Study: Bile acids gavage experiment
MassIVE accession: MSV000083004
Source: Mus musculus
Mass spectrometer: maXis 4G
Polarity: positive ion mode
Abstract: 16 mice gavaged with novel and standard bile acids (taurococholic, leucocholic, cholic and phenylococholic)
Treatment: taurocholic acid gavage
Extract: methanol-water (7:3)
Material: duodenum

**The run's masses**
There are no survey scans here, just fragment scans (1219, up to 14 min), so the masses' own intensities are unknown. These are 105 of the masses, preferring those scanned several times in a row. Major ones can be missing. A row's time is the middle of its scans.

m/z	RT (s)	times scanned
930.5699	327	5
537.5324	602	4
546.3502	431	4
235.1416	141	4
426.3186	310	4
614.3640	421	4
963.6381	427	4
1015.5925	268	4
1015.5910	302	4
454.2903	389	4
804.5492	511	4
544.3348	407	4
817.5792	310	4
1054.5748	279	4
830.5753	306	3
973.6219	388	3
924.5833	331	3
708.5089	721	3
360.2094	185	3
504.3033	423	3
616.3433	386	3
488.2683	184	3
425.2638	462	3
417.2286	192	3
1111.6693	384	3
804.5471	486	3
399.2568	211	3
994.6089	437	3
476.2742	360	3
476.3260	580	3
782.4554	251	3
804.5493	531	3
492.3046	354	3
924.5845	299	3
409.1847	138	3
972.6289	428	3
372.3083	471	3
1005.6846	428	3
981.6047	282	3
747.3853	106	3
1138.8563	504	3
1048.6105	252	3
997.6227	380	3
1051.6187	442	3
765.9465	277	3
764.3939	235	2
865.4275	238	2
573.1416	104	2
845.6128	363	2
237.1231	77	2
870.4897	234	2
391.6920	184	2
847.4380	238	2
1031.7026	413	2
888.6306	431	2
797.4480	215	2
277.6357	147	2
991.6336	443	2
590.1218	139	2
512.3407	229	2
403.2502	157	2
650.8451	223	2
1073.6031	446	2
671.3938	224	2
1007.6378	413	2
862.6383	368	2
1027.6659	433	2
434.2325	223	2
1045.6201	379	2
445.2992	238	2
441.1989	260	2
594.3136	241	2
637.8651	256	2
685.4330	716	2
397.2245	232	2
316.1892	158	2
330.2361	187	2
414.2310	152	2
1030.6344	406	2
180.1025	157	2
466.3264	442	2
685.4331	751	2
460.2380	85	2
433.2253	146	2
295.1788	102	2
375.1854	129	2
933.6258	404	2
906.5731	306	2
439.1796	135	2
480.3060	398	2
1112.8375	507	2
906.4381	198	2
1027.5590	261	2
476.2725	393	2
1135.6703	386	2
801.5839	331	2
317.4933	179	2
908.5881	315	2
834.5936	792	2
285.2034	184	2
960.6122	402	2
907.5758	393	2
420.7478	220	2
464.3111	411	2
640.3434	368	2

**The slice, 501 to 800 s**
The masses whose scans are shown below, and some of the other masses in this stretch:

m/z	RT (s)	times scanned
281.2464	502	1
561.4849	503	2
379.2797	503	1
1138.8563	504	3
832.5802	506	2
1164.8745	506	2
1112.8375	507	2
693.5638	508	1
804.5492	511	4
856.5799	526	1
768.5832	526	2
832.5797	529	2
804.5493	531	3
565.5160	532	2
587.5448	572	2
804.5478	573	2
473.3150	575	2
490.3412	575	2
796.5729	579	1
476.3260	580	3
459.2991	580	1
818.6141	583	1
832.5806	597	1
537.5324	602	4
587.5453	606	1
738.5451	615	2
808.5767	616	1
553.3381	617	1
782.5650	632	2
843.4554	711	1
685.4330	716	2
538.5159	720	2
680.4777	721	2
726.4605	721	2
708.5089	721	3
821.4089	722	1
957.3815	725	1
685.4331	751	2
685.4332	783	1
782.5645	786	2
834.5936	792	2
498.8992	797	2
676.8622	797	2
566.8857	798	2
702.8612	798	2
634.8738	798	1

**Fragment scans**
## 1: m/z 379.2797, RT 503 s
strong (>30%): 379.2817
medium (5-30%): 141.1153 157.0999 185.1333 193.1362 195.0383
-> Tentative composition C21H40NaO4+.

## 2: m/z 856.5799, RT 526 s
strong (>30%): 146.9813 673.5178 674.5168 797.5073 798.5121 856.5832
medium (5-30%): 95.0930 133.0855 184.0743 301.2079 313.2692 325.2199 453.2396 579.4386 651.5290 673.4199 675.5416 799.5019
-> Tentative composition C48H84NNaO8P+.

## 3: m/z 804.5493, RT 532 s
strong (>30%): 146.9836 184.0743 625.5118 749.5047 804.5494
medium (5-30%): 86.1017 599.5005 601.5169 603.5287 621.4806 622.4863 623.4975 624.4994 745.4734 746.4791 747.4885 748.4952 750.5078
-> The ion is C46H79NO8P+. A better scan would help confirm this. (p = 0.98)

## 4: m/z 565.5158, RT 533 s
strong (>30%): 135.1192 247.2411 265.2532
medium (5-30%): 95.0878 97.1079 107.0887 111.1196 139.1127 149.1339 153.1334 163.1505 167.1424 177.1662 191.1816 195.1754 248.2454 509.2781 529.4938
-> Tentative composition C36H69O4+. A better scan would help confirm this.

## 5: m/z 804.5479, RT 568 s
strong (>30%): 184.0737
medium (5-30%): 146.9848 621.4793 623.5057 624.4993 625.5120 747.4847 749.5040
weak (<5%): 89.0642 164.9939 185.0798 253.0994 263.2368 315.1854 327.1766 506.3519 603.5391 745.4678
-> Ion C46H79NO8P+, likely [M+H]+ of C46H78NO8P; structure open. A better scan would help confirm this. (p = 0.81)

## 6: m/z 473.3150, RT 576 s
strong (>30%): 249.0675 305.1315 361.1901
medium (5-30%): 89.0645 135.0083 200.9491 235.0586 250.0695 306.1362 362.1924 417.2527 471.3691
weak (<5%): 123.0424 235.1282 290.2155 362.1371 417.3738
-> Tentative composition C29H46O3P+. This ion alone may not settle the call.

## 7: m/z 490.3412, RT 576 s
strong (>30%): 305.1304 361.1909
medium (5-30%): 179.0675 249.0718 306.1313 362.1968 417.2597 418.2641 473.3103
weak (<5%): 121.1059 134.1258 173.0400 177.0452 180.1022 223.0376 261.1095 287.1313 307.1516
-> Tentative composition C29H49NO3P+. A better scan would help confirm this.

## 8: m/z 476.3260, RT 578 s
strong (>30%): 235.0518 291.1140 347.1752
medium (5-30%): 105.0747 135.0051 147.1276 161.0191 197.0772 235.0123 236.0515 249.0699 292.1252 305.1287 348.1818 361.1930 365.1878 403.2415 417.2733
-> Ion C30H42N3O2+, likely [M+H]+ of C30H41N3O2; structure open. (p = 0.75).
Candidates for C30H38N2O2 [M+NH4]+, with the chance of each: Elacestrant, CCNCCc1ccc(CN(CC)c2cc(OC)ccc2C2CCc3cc(O)ccc3C2)cc1 0.15; other 0.85

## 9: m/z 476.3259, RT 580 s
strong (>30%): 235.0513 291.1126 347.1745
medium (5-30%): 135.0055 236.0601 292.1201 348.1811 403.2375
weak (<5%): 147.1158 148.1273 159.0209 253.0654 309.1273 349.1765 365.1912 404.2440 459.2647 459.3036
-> Ion C30H42N3O2+, likely [M+H]+ of C30H41N3O2; structure open. A better scan would help confirm this. (p = 0.73).
Candidates for C30H38N2O2 [M+NH4]+, with the chance of each: Elacestrant, CCNCCc1ccc(CN(CC)c2cc(OC)ccc2C2CCc3cc(O)ccc3C2)cc1 0.13; other 0.87

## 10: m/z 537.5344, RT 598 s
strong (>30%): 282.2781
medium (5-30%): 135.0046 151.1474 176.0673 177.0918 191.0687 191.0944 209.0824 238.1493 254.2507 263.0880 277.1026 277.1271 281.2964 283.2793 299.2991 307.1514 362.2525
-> The ion is C34H69N2O2+. A better scan would help confirm this.

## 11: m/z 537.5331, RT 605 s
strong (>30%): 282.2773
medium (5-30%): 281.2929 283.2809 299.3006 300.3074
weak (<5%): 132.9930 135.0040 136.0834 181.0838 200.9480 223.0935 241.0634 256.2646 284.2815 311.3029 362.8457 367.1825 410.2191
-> The ion is C34H69N2O2+. A better scan would help confirm this.

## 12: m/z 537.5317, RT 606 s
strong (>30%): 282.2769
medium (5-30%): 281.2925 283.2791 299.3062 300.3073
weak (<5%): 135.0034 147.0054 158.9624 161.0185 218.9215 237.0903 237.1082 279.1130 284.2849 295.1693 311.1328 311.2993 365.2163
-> The ion is C34H69N2O2+. A better scan would help confirm this.

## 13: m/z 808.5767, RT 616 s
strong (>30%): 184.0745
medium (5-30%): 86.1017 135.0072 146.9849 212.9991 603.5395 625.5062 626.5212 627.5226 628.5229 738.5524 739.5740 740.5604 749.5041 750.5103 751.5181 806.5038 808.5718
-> Tentative composition C44H84NNaO8P+. (p = 0.56)

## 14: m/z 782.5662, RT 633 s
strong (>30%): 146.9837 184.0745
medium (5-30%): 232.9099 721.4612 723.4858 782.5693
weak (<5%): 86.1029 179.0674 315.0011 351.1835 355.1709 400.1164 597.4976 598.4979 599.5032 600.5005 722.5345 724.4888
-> Likely the lipid PC 36:4 (C44H80NO8P, [M+H]+). (p = 0.76)

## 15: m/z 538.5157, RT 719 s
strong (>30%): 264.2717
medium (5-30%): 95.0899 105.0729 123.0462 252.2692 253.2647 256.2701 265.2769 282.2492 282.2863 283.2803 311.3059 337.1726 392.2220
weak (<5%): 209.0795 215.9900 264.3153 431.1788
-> The ion is C34H68NO3+. A better scan would help confirm this. Much of the strong signal is not assigned to this ion.

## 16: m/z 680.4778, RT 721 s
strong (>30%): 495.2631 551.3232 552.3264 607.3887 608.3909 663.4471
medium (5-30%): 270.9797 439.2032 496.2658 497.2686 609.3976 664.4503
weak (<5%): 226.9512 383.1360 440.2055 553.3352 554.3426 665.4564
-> Tentative composition C42H67NO4P+.

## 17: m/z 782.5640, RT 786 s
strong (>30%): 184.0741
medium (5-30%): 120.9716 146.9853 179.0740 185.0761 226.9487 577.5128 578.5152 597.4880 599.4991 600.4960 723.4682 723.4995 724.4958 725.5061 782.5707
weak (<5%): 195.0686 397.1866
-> Losses from the precursor: C3H9N to 723.4995. Tentative composition C44H81NO8P+. (p = 0.76) Class: Glycerophospholipids.

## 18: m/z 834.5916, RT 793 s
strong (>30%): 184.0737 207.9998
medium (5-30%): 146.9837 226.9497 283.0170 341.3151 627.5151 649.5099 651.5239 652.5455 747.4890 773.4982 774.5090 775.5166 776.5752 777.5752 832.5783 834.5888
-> The ion is C48H85NO8P+. A better scan would help confirm this.

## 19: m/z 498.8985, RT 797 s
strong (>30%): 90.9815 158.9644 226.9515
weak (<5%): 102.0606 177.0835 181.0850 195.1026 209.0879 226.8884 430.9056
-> Likely salt cluster ion. (p = 0.96)

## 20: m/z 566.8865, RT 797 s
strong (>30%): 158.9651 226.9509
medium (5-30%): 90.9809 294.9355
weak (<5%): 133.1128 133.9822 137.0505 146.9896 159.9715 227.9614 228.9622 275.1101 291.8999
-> Likely salt cluster ion. (p = 0.80)

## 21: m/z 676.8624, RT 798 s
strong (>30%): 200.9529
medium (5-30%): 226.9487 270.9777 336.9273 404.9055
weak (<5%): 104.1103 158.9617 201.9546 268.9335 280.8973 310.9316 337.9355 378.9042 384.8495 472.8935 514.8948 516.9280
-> Likely inorganic or metal-containing ion. (p = 0.80)

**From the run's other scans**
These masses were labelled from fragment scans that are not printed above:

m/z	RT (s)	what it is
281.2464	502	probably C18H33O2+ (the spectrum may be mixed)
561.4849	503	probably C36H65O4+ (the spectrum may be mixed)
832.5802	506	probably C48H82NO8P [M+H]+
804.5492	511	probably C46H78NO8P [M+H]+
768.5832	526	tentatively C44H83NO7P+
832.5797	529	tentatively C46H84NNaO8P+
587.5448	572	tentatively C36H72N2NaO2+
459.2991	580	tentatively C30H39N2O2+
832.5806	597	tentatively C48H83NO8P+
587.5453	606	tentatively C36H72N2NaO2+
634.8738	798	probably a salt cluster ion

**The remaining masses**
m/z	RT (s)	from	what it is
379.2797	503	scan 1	tentatively C21H40NaO4+
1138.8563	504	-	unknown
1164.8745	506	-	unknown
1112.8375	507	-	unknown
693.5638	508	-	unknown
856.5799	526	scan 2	tentatively C48H84NNaO8P+
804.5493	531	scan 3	probably C46H79NO8P+
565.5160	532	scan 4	tentatively C36H69O4+
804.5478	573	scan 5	probably C46H78NO8P [M+H]+
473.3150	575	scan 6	tentatively C29H46O3P+
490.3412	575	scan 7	tentatively C29H49NO3P+
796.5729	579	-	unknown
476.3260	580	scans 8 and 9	probably C30H41N3O2 [M+H]+
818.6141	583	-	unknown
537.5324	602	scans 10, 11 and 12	probably C34H69N2O2+
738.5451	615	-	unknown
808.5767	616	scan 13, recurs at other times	tentatively C44H84NNaO8P+ (perhaps background, or a peak's tail)
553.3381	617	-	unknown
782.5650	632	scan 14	likely PC 36:4, C44H80NO8P [M+H]+
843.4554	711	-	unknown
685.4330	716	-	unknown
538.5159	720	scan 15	probably C34H68NO3+ (the spectrum may be mixed)
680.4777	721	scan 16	tentatively C42H67NO4P+
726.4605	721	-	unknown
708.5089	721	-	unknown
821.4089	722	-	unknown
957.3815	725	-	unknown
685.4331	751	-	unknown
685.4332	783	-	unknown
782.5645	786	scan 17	tentatively C44H81NO8P+
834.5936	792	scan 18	probably C48H85NO8P+
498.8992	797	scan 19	probably a salt cluster ion
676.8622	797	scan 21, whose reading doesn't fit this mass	unknown
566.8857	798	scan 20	probably a salt cluster ion
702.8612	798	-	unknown